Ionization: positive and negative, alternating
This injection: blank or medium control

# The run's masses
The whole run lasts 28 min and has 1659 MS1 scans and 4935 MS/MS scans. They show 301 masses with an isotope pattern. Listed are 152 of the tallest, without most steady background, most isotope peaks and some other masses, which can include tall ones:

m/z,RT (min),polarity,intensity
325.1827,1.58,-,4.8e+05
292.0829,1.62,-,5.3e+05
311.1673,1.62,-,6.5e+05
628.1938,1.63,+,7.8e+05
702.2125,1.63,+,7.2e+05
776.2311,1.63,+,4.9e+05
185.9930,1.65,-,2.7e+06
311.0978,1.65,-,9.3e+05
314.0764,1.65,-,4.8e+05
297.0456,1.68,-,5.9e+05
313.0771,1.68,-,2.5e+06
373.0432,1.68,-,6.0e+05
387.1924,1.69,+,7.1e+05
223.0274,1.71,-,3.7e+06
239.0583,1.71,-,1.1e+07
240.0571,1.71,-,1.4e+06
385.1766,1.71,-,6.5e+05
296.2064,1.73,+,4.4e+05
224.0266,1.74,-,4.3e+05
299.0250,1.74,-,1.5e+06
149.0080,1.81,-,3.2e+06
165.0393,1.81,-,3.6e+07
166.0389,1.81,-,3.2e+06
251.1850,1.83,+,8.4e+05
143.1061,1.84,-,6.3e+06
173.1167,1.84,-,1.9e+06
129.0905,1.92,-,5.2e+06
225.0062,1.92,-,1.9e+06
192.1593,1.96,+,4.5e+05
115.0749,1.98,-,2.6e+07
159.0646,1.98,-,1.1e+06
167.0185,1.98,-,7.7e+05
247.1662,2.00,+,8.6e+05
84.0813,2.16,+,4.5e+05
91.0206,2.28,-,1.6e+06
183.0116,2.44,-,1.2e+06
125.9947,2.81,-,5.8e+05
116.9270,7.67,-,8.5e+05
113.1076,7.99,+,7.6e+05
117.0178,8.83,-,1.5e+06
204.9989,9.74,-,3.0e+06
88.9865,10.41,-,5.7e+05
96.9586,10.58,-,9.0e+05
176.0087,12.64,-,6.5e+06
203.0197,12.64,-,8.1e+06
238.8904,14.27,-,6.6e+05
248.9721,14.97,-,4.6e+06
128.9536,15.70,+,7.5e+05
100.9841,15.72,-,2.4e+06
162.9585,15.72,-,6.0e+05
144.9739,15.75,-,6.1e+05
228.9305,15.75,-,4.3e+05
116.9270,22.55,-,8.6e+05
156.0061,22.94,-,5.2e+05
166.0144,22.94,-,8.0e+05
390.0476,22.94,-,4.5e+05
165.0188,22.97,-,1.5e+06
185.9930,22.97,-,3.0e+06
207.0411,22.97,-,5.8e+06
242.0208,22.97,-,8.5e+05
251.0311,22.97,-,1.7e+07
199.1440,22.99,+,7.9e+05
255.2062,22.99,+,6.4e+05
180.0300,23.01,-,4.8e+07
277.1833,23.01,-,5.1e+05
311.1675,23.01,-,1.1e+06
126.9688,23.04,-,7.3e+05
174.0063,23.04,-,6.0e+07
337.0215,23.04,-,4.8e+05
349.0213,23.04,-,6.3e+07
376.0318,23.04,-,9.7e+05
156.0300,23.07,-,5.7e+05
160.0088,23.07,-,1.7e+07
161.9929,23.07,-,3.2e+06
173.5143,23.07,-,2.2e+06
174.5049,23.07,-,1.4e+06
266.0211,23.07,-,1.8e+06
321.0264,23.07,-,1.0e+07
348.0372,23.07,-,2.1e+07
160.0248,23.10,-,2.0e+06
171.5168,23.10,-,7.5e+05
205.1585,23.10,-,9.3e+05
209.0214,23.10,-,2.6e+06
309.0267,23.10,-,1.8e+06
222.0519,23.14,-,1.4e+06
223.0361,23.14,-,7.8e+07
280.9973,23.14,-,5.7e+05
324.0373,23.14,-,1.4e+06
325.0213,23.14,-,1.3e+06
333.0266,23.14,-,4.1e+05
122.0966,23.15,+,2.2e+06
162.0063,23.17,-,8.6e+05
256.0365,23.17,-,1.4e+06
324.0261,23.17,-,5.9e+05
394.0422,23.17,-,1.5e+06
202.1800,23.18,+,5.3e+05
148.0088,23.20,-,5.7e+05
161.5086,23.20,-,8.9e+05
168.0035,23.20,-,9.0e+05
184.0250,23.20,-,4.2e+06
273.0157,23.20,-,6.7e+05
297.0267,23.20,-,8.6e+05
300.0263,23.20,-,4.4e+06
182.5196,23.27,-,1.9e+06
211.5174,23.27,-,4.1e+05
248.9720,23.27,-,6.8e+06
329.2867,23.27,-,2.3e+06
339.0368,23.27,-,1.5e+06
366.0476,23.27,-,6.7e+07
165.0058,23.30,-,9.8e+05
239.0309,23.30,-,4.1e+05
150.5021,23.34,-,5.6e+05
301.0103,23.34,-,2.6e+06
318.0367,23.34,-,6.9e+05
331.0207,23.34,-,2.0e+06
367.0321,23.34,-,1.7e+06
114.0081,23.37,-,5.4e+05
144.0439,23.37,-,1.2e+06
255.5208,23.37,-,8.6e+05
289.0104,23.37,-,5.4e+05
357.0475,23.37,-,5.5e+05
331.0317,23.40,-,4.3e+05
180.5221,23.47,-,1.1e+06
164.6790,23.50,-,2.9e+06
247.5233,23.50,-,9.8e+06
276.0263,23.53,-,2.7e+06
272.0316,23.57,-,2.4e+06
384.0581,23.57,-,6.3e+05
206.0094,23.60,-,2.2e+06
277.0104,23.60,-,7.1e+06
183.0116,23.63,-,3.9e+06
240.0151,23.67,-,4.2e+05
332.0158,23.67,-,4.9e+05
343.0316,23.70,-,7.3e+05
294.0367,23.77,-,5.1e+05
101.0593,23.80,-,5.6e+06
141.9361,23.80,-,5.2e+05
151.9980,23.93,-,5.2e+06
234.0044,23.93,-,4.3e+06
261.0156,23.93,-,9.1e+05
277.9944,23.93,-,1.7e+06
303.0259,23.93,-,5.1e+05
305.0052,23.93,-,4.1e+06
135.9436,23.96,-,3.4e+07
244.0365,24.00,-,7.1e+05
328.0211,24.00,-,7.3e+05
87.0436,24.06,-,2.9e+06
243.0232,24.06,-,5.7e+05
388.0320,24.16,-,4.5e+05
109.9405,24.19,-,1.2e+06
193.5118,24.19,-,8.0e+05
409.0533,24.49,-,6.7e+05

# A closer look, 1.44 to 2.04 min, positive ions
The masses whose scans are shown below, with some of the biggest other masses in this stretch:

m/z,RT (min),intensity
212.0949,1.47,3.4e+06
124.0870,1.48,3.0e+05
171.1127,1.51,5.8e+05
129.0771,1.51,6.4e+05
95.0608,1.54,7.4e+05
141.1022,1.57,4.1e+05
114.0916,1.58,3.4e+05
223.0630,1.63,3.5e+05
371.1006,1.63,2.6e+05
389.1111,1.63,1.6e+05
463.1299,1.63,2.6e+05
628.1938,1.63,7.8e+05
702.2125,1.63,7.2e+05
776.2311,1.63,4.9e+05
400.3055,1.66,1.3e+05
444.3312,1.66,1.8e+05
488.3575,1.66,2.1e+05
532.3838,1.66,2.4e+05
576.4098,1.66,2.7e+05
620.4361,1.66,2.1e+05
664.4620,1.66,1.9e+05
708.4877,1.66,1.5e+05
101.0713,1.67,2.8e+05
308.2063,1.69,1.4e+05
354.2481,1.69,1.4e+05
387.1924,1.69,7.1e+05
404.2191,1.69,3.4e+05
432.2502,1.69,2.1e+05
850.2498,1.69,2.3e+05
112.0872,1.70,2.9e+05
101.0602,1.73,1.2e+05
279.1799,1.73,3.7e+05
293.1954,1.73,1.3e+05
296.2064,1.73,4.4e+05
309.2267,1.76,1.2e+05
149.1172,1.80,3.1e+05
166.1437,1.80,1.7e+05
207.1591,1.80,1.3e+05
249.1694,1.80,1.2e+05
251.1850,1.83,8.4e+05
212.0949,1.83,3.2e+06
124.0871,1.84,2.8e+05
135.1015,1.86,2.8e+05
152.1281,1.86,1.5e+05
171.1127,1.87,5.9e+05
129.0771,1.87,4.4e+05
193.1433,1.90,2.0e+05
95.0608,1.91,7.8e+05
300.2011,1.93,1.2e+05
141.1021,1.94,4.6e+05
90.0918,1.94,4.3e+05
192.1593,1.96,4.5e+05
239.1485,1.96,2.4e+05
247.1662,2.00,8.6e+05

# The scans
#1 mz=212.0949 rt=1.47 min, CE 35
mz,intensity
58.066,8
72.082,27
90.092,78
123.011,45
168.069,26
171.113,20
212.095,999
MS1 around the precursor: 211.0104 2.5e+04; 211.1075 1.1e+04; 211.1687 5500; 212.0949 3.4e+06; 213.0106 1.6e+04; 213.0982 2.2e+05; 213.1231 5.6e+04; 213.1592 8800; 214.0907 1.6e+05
The ion is C7H18NO4S+. Class: Organic sulfonic acids and derivatives.
Peaks: 58.066 C3H8N+; 72.082 C4H10N+; 90.092 C4H12NO+; 123.011 C3H7O3S+ loss of C4H11NO; 168.069 C5H14NO3S+ loss of C2H4O; 212.095 precursor

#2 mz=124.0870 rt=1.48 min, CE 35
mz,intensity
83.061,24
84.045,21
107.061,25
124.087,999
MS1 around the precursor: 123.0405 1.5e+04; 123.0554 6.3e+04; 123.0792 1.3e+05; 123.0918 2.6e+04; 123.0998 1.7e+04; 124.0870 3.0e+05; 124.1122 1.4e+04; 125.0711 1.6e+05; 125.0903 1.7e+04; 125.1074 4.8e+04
The ion is C6H10N3+.
Peaks: 83.061 C4H7N2+ loss of C2H3N; 107.061 C6H7N2+ loss of NH3; 124.087 precursor

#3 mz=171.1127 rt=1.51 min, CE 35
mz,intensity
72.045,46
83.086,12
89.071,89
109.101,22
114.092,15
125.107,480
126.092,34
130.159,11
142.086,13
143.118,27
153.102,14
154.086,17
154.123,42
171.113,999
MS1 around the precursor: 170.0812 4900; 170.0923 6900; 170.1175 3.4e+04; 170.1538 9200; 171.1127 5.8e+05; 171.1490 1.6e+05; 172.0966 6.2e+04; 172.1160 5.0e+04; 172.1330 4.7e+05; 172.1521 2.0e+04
The ion is C8H15N2O2+.
Peaks: 72.045 C3H6NO+ loss of C5H9NO; 89.071 C3H9N2O+ loss of C5H6O; 125.107 C7H13N2+ loss of CH2O2; 126.092 C7H12NO+ loss of CH3NO; 143.118 C7H15N2O+ loss of CO; 171.113 precursor
Possible structures for C8H14N2O2 [M+H]+ (probability): 2-methyl-5-propan-2-yl-2,5-dihydropyrazine-3,6-diol, CC1N=C(O)C(C(C)C)N=C1O, p=8%; 1,5-diazecane-2,6-dione, O=C1CCCCNC(=O)CCN1, p=5%; none of these, p=87%

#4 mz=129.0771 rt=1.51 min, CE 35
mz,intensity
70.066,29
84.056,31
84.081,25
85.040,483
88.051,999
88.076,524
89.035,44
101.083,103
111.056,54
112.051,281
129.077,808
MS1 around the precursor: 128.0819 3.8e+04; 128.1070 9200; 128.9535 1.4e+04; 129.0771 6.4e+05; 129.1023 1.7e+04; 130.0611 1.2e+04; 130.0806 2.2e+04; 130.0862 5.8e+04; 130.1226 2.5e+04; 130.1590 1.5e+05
The ion is C4H9N4O+.
Peaks: 85.040 C3H5N2O+ loss of CH4N2; 112.051 C4H6N3O+ loss of NH3; 129.077 precursor

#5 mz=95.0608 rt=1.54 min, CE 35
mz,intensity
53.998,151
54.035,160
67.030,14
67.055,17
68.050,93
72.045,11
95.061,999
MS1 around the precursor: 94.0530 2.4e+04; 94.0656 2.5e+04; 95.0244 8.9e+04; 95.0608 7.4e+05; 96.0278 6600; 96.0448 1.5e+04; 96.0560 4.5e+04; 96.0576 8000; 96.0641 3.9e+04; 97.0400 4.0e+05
The ion is C5H7N2+.
Peaks: 54.035 C3H4N+ loss of C2H3N; 67.030 C3H3N2+ loss of C2H4; 68.050 C4H6N+ loss of HCN; 95.061 precursor

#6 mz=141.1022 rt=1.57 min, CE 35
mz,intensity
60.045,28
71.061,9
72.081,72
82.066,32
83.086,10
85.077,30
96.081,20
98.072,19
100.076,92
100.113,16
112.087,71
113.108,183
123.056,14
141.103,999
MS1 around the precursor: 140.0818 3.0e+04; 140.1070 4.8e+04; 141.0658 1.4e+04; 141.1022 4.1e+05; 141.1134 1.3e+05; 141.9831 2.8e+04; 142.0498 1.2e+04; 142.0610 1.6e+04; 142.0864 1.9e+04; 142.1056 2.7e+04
The ion is C7H13N2O+.
Peaks: 60.045 C2H6NO+ loss of C5H7N; 71.061 C3H7N2+ loss of C4H6O; 72.081 C4H10N+ loss of C3H3NO; 82.066 C5H8N+ loss of C2H5NO; 83.086 C6H11+ loss of CH2N2O; 85.077 C4H9N2+ loss of C3H4O; 96.081 C6H10N+ loss of CH3NO; 100.076 C5H10NO+ loss of C2H3N; 113.108 C6H13N2+ loss of CO; 141.103 precursor

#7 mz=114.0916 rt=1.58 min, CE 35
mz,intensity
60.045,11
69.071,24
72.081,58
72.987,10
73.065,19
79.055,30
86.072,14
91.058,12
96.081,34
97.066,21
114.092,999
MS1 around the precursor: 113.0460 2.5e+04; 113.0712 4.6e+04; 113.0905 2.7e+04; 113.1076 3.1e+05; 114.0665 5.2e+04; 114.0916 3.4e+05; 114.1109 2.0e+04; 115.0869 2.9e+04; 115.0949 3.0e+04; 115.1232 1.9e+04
The ion is C6H12NO+.
Peaks: 60.045 C2H6NO+ loss of C4H6; 69.071 C5H9+ loss of CH3NO; 72.081 C4H10N+ loss of C2H2O; 73.065 C4H9O+ loss of C2H3N; 79.055 C6H7+ loss of H2O + NH3; 96.081 C6H10N+ loss of H2O; 97.066 C6H9O+ loss of NH3; 114.092 precursor

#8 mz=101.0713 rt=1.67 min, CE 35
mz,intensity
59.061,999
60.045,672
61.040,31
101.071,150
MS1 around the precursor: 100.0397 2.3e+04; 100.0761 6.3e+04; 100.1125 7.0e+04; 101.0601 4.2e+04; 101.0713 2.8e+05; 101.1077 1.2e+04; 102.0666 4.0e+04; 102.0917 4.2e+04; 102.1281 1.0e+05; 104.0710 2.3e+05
Tentative composition C4H9N2O+.
Peaks: 59.061 C2H7N2+ loss of C2H2O; 60.045 C2H6NO+ loss of C2H3N; 101.071 precursor

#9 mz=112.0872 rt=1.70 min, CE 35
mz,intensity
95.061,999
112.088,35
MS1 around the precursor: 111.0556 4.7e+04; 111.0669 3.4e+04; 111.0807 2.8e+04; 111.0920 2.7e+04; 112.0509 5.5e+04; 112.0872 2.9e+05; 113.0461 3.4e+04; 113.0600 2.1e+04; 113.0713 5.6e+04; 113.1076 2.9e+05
Tentative composition C5H10N3+. This ion alone may not settle the call.
Peaks: 95.061 C5H7N2+ loss of NH3; 112.088 precursor

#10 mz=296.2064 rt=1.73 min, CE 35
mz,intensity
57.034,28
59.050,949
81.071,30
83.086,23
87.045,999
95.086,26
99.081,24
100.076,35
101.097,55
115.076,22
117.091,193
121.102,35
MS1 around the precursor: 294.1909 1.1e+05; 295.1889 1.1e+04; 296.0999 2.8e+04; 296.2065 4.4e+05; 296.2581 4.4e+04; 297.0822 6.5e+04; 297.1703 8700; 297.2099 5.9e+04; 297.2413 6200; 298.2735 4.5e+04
Ion C13H30NO6+, likely [M+NH4]+ of C13H26O6; structure open.
Peaks: 59.050 C3H7O+; 87.045 C4H7O2+; 101.097 C6H13O+; 117.091 C6H13O2+
Possible structures for C13H26O6 [M+NH4]+ (probability): CC(O)COC(C)COC(C)COC(C)COC=O (in silico), p=12%; none of these, p=88%

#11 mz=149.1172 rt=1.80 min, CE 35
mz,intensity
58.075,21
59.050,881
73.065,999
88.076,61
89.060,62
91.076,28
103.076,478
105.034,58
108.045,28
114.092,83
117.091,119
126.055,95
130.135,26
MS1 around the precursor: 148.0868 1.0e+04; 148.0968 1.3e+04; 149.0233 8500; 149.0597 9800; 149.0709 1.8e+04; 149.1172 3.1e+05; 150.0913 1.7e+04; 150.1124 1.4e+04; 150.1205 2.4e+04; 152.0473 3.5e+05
Ion C7H17O3+, likely [M+H]+ of C7H16O3; structure open.
Peaks: 59.050 C3H7O+ loss of C4H10O2; 73.065 C4H9O+ loss of C3H8O2; 89.060 C4H9O2+ loss of C3H8O; 103.076 C5H11O2+ loss of C2H6O; 117.091 C6H13O2+ loss of CH4O
Possible structures for C7H16O3 [M+H]+ (probability): 1-ethoxy-2-(2-methoxyethoxy)ethane, CCOCCOCCOC, p=46%; none of these, p=54%

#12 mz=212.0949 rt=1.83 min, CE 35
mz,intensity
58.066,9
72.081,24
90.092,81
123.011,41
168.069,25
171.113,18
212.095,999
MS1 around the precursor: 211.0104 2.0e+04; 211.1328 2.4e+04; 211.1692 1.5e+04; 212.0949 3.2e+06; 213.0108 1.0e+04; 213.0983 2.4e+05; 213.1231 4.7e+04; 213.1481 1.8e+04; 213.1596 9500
The ion is C7H18NO4S+.
Peaks: 58.066 C3H8N+; 72.081 C4H10N+; 90.092 C4H12NO+; 123.011 C3H7O3S+ loss of C4H11NO; 168.069 C5H14NO3S+ loss of C2H4O; 212.095 precursor

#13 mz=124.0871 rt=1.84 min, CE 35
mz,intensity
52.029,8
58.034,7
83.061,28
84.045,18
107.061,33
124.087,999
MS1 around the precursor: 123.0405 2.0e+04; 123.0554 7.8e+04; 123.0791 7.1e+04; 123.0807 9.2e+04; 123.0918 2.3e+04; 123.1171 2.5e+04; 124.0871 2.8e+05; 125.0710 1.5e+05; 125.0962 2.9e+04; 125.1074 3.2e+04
The ion is C6H10N3+.
Peaks: 83.061 C4H7N2+ loss of C2H3N; 107.061 C6H7N2+ loss of NH3; 124.087 precursor

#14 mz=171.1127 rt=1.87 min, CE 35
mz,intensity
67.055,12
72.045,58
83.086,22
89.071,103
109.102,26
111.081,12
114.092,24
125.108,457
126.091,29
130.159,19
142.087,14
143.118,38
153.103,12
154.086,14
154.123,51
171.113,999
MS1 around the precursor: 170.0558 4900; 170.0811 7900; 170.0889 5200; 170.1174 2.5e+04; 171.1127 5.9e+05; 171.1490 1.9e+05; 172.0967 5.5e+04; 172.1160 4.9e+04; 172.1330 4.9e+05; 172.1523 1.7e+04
The ion is C8H15N2O2+.
Peaks: 72.045 C3H6NO+ loss of C5H9NO; 83.086 C6H11+ loss of C2H4N2O2; 89.071 C3H9N2O+ loss of C5H6O; 114.092 C6H12NO+ loss of C2H3NO; 125.108 C7H13N2+ loss of CH2O2; 126.091 C7H12NO+ loss of CH3NO; 143.118 C7H15N2O+ loss of CO; 171.113 precursor
Possible structures for C8H14N2O2 [M+H]+ (probability): 2-methyl-5-propan-2-yl-2,5-dihydropyrazine-3,6-diol, CC1N=C(O)C(C(C)C)N=C1O, p=8%; 1,5-diazecane-2,6-dione, O=C1CCCCNC(=O)CCN1, p=5%; none of these, p=87%

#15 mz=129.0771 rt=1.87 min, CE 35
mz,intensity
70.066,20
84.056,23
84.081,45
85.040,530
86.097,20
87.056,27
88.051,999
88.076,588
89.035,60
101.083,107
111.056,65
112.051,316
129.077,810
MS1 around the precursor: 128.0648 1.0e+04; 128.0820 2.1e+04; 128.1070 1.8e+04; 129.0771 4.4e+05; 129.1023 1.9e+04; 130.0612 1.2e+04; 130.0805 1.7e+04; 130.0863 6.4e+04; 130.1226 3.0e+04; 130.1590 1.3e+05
The ion is C4H9N4O+.
Peaks: 85.040 C3H5N2O+ loss of CH4N2; 112.051 C4H6N3O+ loss of NH3; 129.077 precursor

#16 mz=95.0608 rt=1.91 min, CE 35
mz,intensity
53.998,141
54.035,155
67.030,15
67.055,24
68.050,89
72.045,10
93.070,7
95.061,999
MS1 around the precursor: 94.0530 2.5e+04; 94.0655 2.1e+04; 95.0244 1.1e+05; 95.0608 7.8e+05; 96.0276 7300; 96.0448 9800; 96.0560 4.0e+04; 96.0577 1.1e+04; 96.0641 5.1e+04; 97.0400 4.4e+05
The ion is C5H7N2+.
Peaks: 54.035 C3H4N+ loss of C2H3N; 67.030 C3H3N2+ loss of C2H4; 68.050 C4H6N+ loss of HCN; 95.061 precursor

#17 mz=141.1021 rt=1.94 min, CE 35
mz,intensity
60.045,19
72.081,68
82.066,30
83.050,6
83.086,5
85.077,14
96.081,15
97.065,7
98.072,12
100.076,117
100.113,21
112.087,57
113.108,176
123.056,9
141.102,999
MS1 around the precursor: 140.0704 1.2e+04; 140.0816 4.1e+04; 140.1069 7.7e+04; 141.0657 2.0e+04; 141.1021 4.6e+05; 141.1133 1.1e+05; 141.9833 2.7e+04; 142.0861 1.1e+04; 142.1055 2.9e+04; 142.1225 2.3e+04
The ion is C7H13N2O+.
Peaks: 60.045 C2H6NO+ loss of C5H7N; 72.081 C4H10N+ loss of C3H3NO; 82.066 C5H8N+ loss of C2H5NO; 85.077 C4H9N2+ loss of C3H4O; 96.081 C6H10N+ loss of CH3NO; 97.065 C6H9O+ loss of CH4N2; 100.076 C5H10NO+ loss of C2H3N; 113.108 C6H13N2+ loss of CO; 141.102 precursor

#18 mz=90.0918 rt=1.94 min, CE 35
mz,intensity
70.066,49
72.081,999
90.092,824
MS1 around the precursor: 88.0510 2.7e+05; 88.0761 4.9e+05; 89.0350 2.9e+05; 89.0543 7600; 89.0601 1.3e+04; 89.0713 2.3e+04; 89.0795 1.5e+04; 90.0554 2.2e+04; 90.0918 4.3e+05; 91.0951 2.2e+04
[M+H]+ of C4H11NO; a weak lead is Dimethylethanolamine, CN(C)CCO or something close to it.
Peaks: 72.081 C4H10N+ loss of H2O; 90.092 precursor
Possible structures for C4H11NO [M+H]+ (probability): Dimethylethanolamine, CN(C)CCO, p=45%; none of these, p=55%

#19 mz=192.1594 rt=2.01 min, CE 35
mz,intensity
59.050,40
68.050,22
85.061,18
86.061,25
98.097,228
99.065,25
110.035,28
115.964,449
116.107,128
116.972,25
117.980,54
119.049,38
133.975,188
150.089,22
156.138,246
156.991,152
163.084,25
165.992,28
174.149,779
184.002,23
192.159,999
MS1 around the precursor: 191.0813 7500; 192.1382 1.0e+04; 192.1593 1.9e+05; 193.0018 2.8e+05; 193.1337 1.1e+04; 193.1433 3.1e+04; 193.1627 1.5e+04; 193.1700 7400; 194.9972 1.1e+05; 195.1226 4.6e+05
Ion C9H22NO3+, likely [M+H]+ of C9H21NO3; structure open. Class: Organonitrogen compounds.
Peaks: 59.050 C3H7O+; 98.097 C6H12N+; 116.107 C6H14NO+ loss of C3H8O2; 156.138 C9H18NO+ loss of 2 H2O; 174.149 C9H20NO2+ loss of H2O; 192.159 precursor
Possible structures for C9H21NO3 [M+H]+ (probability): Triisopropanolamine, CC(O)CN(CC(C)O)CC(C)O, p=43%; none of these, p=57%

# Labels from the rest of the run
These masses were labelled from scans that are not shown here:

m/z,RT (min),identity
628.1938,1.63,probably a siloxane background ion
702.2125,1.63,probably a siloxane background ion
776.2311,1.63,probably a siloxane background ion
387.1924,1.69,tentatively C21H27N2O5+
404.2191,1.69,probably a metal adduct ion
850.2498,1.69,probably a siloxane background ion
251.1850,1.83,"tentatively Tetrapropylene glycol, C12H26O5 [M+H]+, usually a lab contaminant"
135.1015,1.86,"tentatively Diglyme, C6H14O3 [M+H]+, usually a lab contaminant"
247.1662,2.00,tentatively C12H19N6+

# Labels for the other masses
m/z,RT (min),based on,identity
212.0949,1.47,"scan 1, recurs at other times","C7H18NO4S+ (perhaps background, or a peak's tail)"
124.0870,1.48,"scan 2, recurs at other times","C6H10N3+ (perhaps background, or a peak's tail)"
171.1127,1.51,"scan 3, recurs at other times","C8H15N2O2+ (perhaps background, or a peak's tail)"
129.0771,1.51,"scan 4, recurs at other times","C4H9N4O+ (perhaps background, or a peak's tail)"
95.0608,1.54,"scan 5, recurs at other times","C5H7N2+ (perhaps background, or a peak's tail)"
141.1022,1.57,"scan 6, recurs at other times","C7H13N2O+ (perhaps background, or a peak's tail)"
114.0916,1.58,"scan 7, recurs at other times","C6H12NO+ (perhaps background, or a peak's tail)"
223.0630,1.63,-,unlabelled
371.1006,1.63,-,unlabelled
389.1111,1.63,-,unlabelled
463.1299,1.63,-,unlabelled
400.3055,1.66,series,"likely an ethoxylated polymer, one of a series 44.026 Da apart in neutral mass"
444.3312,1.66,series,"likely an ethoxylated polymer, one of a series 44.026 Da apart in neutral mass"
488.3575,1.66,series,"likely an ethoxylated polymer, one of a series 44.026 Da apart in neutral mass"
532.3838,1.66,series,"likely an ethoxylated polymer, one of a series 44.026 Da apart in neutral mass"
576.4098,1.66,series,"likely an ethoxylated polymer, one of a series 44.026 Da apart in neutral mass"
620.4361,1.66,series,"likely an ethoxylated polymer, one of a series 44.026 Da apart in neutral mass"
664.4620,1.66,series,"likely an ethoxylated polymer, one of a series 44.026 Da apart in neutral mass"
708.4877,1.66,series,"likely an ethoxylated polymer, one of a series 44.026 Da apart in neutral mass"
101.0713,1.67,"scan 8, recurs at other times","tentatively C4H9N2O+ (perhaps background, or a peak's tail)"
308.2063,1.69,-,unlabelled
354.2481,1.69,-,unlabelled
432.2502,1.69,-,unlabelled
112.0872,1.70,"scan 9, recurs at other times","tentatively C5H10N3+ (perhaps background, or a peak's tail)"
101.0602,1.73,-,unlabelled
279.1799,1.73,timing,probably [M+H]+ of the molecule that gives 296.2064 (C13H26O6)
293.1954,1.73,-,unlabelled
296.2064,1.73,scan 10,probably C13H26O6 [M+NH4]+
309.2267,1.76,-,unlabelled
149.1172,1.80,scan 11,probably C7H16O3 [M+H]+
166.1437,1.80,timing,probably [M+NH4]+ of the molecule that gives 149.1172 (C7H16O3)
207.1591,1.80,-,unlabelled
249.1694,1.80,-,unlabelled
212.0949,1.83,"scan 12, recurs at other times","C7H18NO4S+ (perhaps background, or a peak's tail)"
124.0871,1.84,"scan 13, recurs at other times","C6H10N3+ (perhaps background, or a peak's tail)"
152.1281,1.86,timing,"probably [M+NH4]+ of the molecule that gives 135.1015 (tentatively Diglyme), usually a lab contaminant"
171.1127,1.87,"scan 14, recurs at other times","C8H15N2O2+ (perhaps background, or a peak's tail)"
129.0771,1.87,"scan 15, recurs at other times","C4H9N4O+ (perhaps background, or a peak's tail)"
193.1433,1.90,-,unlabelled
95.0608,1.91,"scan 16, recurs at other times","C5H7N2+ (perhaps background, or a peak's tail)"
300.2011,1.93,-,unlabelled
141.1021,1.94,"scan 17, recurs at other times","C7H13N2O+ (perhaps background, or a peak's tail)"
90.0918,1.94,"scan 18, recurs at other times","tentatively Dimethylethanolamine or an isomer, C4H11NO [M+H]+ (perhaps background, or a peak's tail)"
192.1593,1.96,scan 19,probably C9H21NO3 [M+H]+
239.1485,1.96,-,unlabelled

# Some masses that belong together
- At 1.73 min, 2 masses probably come from one molecule, C13H26O6: 296.2064 [M+NH4]+ and 279.1799 [M+H]+.
- At 1.80 min, 2 masses probably come from one molecule, C7H16O3: 149.1172 [M+H]+ and 166.1437 [M+NH4]+.
- At 1.86 min, 2 masses probably come from one molecule, tentatively Diglyme (C6H14O3), usually a lab contaminant: 135.1015 [M+H]+ and 152.1281 [M+NH4]+.